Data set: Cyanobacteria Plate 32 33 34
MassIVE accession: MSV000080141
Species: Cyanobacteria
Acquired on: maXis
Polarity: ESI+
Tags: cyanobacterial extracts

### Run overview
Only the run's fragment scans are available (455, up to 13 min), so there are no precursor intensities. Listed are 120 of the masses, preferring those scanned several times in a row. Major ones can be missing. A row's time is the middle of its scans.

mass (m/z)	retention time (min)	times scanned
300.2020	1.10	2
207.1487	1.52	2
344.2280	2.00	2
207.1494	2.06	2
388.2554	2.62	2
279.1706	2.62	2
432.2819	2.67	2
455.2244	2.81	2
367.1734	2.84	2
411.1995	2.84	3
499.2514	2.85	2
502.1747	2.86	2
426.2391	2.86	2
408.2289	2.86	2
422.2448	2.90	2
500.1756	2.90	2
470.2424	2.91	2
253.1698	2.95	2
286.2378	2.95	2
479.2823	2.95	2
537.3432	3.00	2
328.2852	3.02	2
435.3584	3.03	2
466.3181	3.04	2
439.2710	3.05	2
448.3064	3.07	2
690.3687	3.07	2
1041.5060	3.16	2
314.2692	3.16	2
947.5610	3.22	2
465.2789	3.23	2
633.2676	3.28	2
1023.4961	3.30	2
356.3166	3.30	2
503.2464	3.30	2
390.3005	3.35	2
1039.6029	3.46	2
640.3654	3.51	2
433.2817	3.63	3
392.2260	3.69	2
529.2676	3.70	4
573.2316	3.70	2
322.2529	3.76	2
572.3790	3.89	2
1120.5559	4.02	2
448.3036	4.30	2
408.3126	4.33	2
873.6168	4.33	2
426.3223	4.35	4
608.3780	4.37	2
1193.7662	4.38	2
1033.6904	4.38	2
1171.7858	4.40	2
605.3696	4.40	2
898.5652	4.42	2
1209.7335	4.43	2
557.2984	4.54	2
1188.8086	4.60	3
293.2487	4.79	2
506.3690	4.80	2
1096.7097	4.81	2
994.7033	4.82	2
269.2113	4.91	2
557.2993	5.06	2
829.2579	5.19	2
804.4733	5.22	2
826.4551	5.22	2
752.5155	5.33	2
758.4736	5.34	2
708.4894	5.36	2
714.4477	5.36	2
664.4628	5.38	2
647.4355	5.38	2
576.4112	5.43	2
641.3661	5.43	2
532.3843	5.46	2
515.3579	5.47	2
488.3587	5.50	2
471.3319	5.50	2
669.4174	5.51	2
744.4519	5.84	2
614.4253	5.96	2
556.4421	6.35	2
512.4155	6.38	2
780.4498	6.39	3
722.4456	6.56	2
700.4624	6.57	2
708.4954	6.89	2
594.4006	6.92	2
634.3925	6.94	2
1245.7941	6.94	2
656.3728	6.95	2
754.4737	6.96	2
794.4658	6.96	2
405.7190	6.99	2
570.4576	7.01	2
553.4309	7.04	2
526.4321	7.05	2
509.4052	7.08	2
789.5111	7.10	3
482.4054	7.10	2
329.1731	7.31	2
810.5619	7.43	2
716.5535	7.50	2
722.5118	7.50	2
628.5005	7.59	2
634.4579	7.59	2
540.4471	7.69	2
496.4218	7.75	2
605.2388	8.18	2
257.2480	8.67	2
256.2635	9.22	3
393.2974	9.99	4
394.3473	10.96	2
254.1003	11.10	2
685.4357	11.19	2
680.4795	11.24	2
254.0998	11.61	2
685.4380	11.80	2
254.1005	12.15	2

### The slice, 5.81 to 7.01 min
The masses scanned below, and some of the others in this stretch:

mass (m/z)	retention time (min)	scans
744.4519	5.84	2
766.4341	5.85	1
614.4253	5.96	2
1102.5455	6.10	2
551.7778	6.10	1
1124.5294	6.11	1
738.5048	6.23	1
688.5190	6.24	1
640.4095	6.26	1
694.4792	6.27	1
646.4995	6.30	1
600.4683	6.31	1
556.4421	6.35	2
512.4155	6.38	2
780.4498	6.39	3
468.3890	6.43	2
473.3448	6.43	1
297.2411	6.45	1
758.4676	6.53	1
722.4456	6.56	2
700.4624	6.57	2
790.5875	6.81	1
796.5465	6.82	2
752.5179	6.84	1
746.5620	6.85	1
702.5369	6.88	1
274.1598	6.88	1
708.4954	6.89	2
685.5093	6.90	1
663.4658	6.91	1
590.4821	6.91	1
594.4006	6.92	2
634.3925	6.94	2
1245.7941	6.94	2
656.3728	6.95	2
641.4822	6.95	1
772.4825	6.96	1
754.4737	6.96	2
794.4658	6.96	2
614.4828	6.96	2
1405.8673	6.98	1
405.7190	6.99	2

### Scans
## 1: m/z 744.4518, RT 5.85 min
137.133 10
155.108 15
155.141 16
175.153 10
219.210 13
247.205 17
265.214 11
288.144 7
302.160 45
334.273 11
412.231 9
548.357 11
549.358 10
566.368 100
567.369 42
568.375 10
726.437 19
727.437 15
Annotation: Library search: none. No confident formula. Precursor loses H2O to 726.437. Low-mass fragments fit 137.133 C10H17+.

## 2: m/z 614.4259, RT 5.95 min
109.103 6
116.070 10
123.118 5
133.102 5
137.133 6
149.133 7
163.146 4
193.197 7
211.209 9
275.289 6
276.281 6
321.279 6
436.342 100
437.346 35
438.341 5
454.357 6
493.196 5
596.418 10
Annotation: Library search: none. Formula candidates: C33H60NO9+, score 0.73. Top candidate: [M+H]+ of C33H59NO9. Assuming C33H60NO9+: peaks explained: 596.418 C33H58NO8+, 438.341 C22H48NO7+, 436.342 C26H46NO4+, 321.279 C21H37O2+, 149.133 C11H17+, 137.133 C10H17+, 133.102 C10H13+, 116.070 C5H10NO2+.

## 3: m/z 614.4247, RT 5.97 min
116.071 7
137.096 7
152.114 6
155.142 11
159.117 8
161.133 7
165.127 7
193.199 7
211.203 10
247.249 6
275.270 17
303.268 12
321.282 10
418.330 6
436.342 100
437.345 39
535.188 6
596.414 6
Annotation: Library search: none. No confident formula. Low-mass fragments fit 161.133 C12H17+, 159.117 C12H15+, 116.071 C5H10NO2+.

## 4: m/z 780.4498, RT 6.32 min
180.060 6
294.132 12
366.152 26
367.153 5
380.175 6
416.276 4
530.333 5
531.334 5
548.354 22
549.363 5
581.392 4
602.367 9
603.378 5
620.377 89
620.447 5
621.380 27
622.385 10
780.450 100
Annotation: Tentative composition C39H67NNaO13+. This scan alone may not settle the call. Confidence 0.80.
Peak formulas, by exact mass: 416.276 = C23H39NNaO4+; 530.333 = C27H48NO9+; 602.367 = C32H53NNaO8+; 620.447 = C34H63NNaO7+; 780.450 = C39H67NNaO13+ (precursor)
Structure candidates for C39H67NO13 [M+Na]+, most likely first: CCCNC(=O)OCC1(O)OC(C2CC(C)C(C3(CO)CCC(C4(C)CCC5(CC(O)C(C)C(C(C)C(OC)C(C)C(=O)O)O5)O4)O3)O2)C(C)CC1C (0.06); CCC1CC(C)C(=O)C=CC(CO)=CC(COC2OC(C)C(O)C(OC)C2OC)C(CC)OC(=O)CC(O)C(C)C1OC1OC(C)CC(N(C)C)C1O (0.04); none of these (0.90)

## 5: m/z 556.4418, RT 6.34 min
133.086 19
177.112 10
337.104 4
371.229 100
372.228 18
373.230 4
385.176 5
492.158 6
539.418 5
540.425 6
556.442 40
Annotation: [M+NH4]+ of C28H58O9; a weak lead is Octaethylene glycol monododecyl ether, CCCCCCCCCCCCOCCOCCOCCOCCOCCOCCOCCOCCO or something close to it. Confidence 0.68. Class: Organooxygen compounds.
Peak formulas, by exact mass: 133.086 = C6H13O3+; 177.112 = C8H17O4+; 371.229 = C16H35O9+; 539.418 = C28H59O9+; 556.442 = C28H62NO9+ (precursor)

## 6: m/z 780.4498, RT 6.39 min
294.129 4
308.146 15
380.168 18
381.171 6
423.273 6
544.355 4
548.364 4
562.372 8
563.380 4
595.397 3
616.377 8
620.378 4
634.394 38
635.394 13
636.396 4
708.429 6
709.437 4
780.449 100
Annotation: Tentative composition C39H67NNaO13+. This scan alone may not settle the call. Confidence 0.70.
Peak formulas, by exact mass: 308.146 = C14H23NNaO5+; 780.449 = C39H67NNaO13+ (precursor)

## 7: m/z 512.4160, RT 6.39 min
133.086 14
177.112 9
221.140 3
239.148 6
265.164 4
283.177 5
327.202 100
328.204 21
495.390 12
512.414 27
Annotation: Ion C26H58NO8+, likely [M+NH4]+ of C26H54O8; structure open. Confidence 0.95. Class: Organooxygen compounds.
Peak formulas, by exact mass: 133.086 = C6H13O3+; 177.112 = C8H17O4+; 239.148 = C10H23O6+; 265.164 = C12H25O6+; 283.177 = C12H27O7+; 327.202 = C14H31O8+; 495.390 = C26H55O8+; 512.414 = C26H58NO8+ (precursor)
Structure candidates for C26H54O8 [M+NH4]+, most likely first: Dodecylheptaglycol, CCCCCCCCCCCCOCCOCCOCCOCCOCCOCCOCCO (0.18); CCCCCCCCCCC(C)OCCOCCOCCOCCOCCOCCOCCO (in silico) (0.07); CCCCCCCC(CCCC)OCCOCCOCCOCCOCCOCCOCCO (0.06); none of these (0.69)

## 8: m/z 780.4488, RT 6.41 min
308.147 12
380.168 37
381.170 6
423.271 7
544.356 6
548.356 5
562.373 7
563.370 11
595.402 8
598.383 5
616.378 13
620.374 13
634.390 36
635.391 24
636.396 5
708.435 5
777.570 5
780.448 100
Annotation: Tentative composition C39H67NNaO13+. This scan alone may not settle the call. Confidence 0.65.
Peak formulas, by exact mass: 563.370 = C36H51O5+; 620.374 = C32H55NNaO9+; 708.435 = C38H62NO11+; 780.448 = C39H67NNaO13+ (precursor)

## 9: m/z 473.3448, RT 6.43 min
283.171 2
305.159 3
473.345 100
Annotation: Ion C24H50NaO7+, likely [M+Na]+ of C24H50O7; structure open. Confidence 0.91. Class: Organooxygen compounds. Another ion of the same compound would help confirm this.
Peak formulas, by exact mass: 305.159 = C12H26NaO7+; 473.345 = C24H50NaO7+ (precursor)

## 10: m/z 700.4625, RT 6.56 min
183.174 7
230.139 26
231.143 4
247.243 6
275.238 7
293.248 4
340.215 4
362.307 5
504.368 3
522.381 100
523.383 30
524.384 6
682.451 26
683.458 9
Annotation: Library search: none. Formula candidates: C37H66NO11+, score 0.84. Top candidate: [M+H]+ of C37H65NO11. Assuming C37H66NO11+: assigned product ions: 682.451 C37H64NO10+, 522.381 C30H52NO6+, 362.307 C23H40NO2+, 293.248 C19H33O2+, 275.238 C19H31O+, 247.243 C18H31+, 230.139 C11H20NO4+, 183.174 C12H23O+. Precursor loses H2O to 682.451.

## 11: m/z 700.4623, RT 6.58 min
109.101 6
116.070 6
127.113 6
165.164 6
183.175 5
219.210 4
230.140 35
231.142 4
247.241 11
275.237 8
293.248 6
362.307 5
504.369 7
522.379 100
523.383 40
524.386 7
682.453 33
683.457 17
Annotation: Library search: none. Formula candidates: C37H66NO11+, score 0.62. Top candidate: [M+H]+ of C37H65NO11. Assuming C37H66NO11+: fragment formulas: 682.453 C37H64NO10+, 522.379 C30H52NO6+, 504.369 C30H50NO5+, 362.307 C23H40NO2+, 293.248 C19H33O2+, 275.237 C19H31O+, 247.241 C18H31+, 230.140 C11H20NO4+, 219.210 C16H27+, 183.175 C12H23O+, 165.164 C12H21+, 127.113 C8H15O+, 116.070 C5H10NO2+, 109.101 C8H13+. Precursor loses H2O to 682.453.

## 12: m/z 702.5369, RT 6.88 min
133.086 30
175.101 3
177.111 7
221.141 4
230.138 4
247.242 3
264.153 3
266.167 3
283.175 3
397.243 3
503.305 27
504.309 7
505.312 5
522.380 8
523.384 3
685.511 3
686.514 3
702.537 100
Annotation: Ion C35H76NO12+, likely [M+NH4]+ of C35H72O12; structure open. Confidence 0.83.
Peak formulas, by exact mass: 133.086 = C6H13O3+; 221.141 = C13H19NO2+•; 230.138 = C11H20NO4+; 247.242 = C18H31+; 283.175 = C12H27O7+; 503.305 = C22H47O12+; 685.511 = C35H73O12+; 702.537 = C35H76NO12+ (precursor)
Structure candidates for C35H72O12 [M+NH4]+, most likely first: CCCCCCCCCCCC(C)OCCOCCOCCOCCOCCOCCOCCOCCOCCOCCOCCO (in silico) (0.06); CCCCCCCCCCCCCOCCOCCOCCOCCOCCOCCOCCOCCOCCOCCOCCO (0.05); none of these (0.89)

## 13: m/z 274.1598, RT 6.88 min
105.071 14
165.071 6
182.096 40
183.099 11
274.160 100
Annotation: Ion C20H20N+, likely [M+H]+ of C20H19N; structure open. Confidence 0.92. Class: Benzene and substituted derivatives. This scan alone may not settle the call.
Peak formulas, by exact mass: 182.096 = C13H12N+; 274.160 = C20H20N+ (precursor)

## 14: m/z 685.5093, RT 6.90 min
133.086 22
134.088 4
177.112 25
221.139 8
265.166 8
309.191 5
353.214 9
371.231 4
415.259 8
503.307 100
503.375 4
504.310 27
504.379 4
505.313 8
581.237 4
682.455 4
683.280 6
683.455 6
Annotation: Appears at about the same time as scan 12, and together they fit one molecule, C35H72O12, as [M+NH4]+ there and [M+H]+ here. That would make the ion C35H73O12+.
Peak formulas, by exact mass: 133.086 = C6H13O3+; 177.112 = C8H17O4+; 221.139 = C10H21O5+; 265.166 = C12H25O6+; 309.191 = C14H29O7+; 353.214 = C16H33O8+; 503.307 = C22H47O12+
Structure candidates for C35H72O12 [M+H]+, most likely first: CCCCCCCCCCCCCOCCOCCOCCOCCOCCOCCOCCOCCOCCOCCOCCO (0.13); CCCCCCCCCCCC(C)OCCOCCOCCOCCOCCOCCOCCOCCOCCOCCOCCO (in silico) (0.08); none of these (0.79)

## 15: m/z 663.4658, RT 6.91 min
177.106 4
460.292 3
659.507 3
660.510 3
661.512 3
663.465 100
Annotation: Ion formula C33H68NaO11+; adduct and structure open. Another ion of the same compound would help confirm this.

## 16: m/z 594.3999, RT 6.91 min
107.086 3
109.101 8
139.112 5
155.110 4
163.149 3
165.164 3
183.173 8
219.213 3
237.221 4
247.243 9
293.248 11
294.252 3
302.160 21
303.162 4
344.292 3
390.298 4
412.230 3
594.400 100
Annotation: Tentative composition C33H56NO8+. Confidence 0.82.
Peak formulas, by exact mass: 107.086 = C8H11+; 109.101 = C8H13+; 139.112 = C9H15O+; 163.149 = C12H19+; 165.164 = C12H21+; 237.221 = C16H29O+; 247.243 = C18H31+; 293.248 = C19H33O2+; 302.160 = C14H24NO6+; 390.298 = C24H40NO3+; 594.400 = C33H56NO8+ (precursor)

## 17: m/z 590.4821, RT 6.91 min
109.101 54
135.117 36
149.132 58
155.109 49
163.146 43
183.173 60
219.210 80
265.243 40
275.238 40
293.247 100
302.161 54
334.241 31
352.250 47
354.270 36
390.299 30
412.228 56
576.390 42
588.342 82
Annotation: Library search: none. No confident formula. Low-mass fragments fit 149.132 C11H17+, 135.117 C10H15+, 109.101 C8H13+.

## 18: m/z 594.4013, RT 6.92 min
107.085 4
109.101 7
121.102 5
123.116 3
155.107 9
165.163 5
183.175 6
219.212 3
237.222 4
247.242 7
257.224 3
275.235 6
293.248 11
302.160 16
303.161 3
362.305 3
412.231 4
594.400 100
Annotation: Tentative composition C33H56NO8+. Confidence 0.82.
Peak formulas, by exact mass: 107.085 = C8H11+; 109.101 = C8H13+; 123.116 = C9H15+; 155.107 = C9H15O2+; 165.163 = C12H21+; 183.175 = C12H23O+; 219.212 = C16H27+; 237.222 = C16H29O+; 247.242 = C18H31+; 275.235 = C19H31O+; 293.248 = C19H33O2+; 302.160 = C14H24NO6+; 362.305 = C23H40NO2+; 412.231 = C21H34NO7+; 594.400 = C33H56NO8+ (precursor)

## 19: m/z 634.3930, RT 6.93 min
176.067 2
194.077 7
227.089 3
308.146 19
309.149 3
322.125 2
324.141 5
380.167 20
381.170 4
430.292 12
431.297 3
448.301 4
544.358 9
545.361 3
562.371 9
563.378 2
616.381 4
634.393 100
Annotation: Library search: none. Formula candidates: C30H56N3O11+, score 0.13. Precursor loses H2O to 616.381.

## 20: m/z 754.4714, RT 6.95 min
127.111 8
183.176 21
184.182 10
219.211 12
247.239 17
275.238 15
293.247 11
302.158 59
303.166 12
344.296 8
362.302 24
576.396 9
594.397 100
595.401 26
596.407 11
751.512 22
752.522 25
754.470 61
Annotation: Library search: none. No confident formula.

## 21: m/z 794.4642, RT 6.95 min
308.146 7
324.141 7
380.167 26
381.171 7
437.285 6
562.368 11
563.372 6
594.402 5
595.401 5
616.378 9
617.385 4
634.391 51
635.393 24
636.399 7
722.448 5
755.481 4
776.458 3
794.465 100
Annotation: Ion C40H69NNaO13+, likely [M+Na]+ of C40H69NO13; structure open. Confidence 0.71.
Peak formulas, by exact mass: 308.146 = C14H23NNaO5+; 324.141 = C14H23NNaO6+; 380.167 = C17H27NNaO7+; 437.285 = C23H42NaO6+; 594.402 = C33H56NO8+; 776.458 = C40H67NNaO12+; 794.465 = C40H69NNaO13+ (precursor)

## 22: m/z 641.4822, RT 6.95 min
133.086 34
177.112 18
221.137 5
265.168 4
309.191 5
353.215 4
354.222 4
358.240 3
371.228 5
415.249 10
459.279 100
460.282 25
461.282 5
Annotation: Ion C33H69O11+, likely [M+H]+ of C33H68O11; structure open. Confidence 0.93. Class: Organooxygen compounds.
Peak formulas, by exact mass: 133.086 = C6H13O3+; 177.112 = C8H17O4+; 221.137 = C10H21O5+; 309.191 = C14H29O7+; 353.215 = C16H33O8+; 371.228 = C16H35O9+; 459.279 = C20H43O11+
Structure candidates for C33H68O11 [M+H]+, most likely first: CCCCCCCCCCCC(C)OCCOCCOCCOCCOCCOCCOCCOCCOCCOCCO (0.24); C13-Alcohol-10-ethoxylate, CCCCCCCCCCCCCOCCOCCOCCOCCOCCOCCOCCOCCOCCOCCO (0.04); none of these (0.72)

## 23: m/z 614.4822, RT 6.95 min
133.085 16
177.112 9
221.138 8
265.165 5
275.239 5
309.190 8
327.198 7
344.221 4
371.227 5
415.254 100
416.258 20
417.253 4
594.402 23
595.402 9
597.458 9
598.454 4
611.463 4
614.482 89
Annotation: Ion C31H68NO10+, likely [M+NH4]+ of C31H64O10; structure open. Confidence 0.81.
Peak formulas, by exact mass: 177.112 = C8H17O4+; 221.138 = C10H21O5+; 265.165 = C12H25O6+; 275.239 = C19H31O+; 309.190 = C14H29O7+; 371.227 = C16H35O9+; 415.254 = C18H39O10+; 597.458 = C31H65O10+; 614.482 = C31H68NO10+ (precursor)
Structure candidates for C31H64O10 [M+NH4]+, most likely first: CCCCCCCCCCCCCOCCOCCOCCOCCOCCOCCOCCOCCOCCO (0.05); CCCCCCCC(CCCCC)OCCOCCOCCOCCOCCOCCOCCOCCOCCO (0.05); CCCCCCCCCCCC(C)OCCOCCOCCOCCOCCOCCOCCOCCOCCO (in silico) (0.03); none of these (0.87)

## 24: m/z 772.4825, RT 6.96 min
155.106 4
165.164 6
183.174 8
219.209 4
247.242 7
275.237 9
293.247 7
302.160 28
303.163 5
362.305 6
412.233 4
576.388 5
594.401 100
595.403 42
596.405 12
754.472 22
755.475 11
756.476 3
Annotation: Comes out with scan 21, and the two masses fit one molecule, C40H69NO13, as [M+Na]+ there and [M+H]+ here. So this ion is probably C40H70NO13+.
Peak formulas, by exact mass: 165.164 = C12H21+; 183.174 = C12H23O+; 219.209 = C16H27+; 247.242 = C18H31+; 275.237 = C19H31O+; 293.247 = C19H33O2+; 302.160 = C14H24NO6+; 362.305 = C23H40NO2+; 576.388 = C33H54NO7+; 594.401 = C33H56NO8+; 754.472 = C40H68NO12+

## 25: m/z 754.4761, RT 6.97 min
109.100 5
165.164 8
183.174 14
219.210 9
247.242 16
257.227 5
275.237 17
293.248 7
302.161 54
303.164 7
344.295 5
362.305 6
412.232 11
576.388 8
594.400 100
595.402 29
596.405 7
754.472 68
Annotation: Tentative composition C40H68NO12+. Confidence 0.56.
Peak formulas, by exact mass: 109.100 = C8H13+; 165.164 = C12H21+; 183.174 = C12H23O+; 219.210 = C16H27+; 247.242 = C18H31+; 257.227 = C19H29+; 275.237 = C19H31O+; 293.248 = C19H33O2+; 302.161 = C14H24NO6+; 344.295 = C23H38NO+; 362.305 = C23H40NO2+; 412.232 = C21H34NO7+; 576.388 = C33H54NO7+; 594.400 = C33H56NO8+; 754.472 = C40H68NO12+ (precursor)

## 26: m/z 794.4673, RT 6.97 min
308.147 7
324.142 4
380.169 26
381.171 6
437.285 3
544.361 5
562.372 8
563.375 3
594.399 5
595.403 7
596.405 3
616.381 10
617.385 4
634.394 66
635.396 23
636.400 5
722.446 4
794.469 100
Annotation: Ion C40H69NNaO13+, likely [M+Na]+ of C40H69NO13; structure open. Confidence 0.72.
Peak formulas, by exact mass: 308.147 = C14H23NNaO5+; 437.285 = C23H42NaO6+; 616.381 = C33H55NNaO8+; 794.469 = C40H69NNaO13+ (precursor)

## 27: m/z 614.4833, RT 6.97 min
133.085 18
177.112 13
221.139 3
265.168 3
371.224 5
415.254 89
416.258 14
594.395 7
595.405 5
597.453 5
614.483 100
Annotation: Ion C31H68NO10+, likely [M+NH4]+ of C31H64O10; structure open. Confidence 0.82.
Peak formulas, by exact mass: 133.085 = C6H13O3+; 177.112 = C8H17O4+; 415.254 = C18H39O10+; 597.453 = C31H65O10+; 614.483 = C31H68NO10+ (precursor)
Structure candidates for C31H64O10 [M+NH4]+, most likely first: CCCCCCCCCCCCCOCCOCCOCCOCCOCCOCCOCCOCCOCCO (0.05); CCCCCCCC(CCCCC)OCCOCCOCCOCCOCCOCCOCCOCCOCCO (0.05); CCCCCCCCCCCC(C)OCCOCCOCCOCCOCCOCCOCCOCCOCCO (in silico) (0.03); none of these (0.87)

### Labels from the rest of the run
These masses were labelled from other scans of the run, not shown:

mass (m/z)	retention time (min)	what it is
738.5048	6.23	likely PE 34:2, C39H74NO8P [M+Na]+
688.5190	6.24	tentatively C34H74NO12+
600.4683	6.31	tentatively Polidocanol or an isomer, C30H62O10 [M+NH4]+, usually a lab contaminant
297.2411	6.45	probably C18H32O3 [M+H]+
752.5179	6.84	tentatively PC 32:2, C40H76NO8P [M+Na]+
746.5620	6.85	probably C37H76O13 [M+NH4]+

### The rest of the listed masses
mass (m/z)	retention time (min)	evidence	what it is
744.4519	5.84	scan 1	unknown
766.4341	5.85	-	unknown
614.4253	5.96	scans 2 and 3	unknown
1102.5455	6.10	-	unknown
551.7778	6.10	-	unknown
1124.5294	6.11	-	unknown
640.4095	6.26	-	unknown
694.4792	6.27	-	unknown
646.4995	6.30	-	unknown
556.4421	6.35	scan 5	tentatively Octaethylene glycol monododecyl ether or an isomer, C28H58O9 [M+NH4]+, usually a lab contaminant
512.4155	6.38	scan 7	probably C26H54O8 [M+NH4]+
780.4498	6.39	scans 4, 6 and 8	tentatively C39H67NNaO13+
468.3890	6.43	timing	probably [M+NH4]+ of the molecule that gives 473.3448 (C24H50O7)
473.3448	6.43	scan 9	probably C24H50O7 [M+Na]+
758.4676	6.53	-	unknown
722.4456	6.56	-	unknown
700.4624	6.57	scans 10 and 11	unknown
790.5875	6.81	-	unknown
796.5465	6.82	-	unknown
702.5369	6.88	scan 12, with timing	probably [M+NH4]+ of the molecule that gives 685.5093 (C35H72O12)
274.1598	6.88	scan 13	probably C20H19N [M+H]+
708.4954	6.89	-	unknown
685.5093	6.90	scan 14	probably C35H72O12 [M+H]+
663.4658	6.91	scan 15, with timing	probably [M+Na]+ of the molecule that gives 641.4822 (C33H68O11)
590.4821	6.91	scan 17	unknown
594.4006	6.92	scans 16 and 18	tentatively C33H56NO8+
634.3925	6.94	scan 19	unknown
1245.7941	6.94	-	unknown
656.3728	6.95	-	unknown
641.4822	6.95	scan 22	probably C33H68O11 [M+H]+
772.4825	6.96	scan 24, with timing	probably [M+H]+ of the molecule that gives 794.4658 (C40H69NO13)
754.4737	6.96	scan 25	tentatively C40H68NO12+
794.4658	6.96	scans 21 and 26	probably C40H69NO13 [M+Na]+
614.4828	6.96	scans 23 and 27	probably C31H64O10 [M+NH4]+
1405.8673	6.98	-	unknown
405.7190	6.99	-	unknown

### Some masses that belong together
- At 6.43 min, 2 masses probably come from one molecule, C24H50O7: 473.3448 [M+Na]+ and 468.3890 [M+NH4]+.
- At 6.90 min, 2 masses probably come from one molecule, C35H72O12: 685.5093 [M+H]+ and 702.5369 [M+NH4]+.
- At 6.95 min, 2 masses probably come from one molecule, C33H68O11: 641.4822 [M+H]+ and 663.4658 [M+Na]+.
- At 6.96 min, 2 masses probably come from one molecule, C40H69NO13: 794.4658 [M+Na]+ and 772.4825 [M+H]+.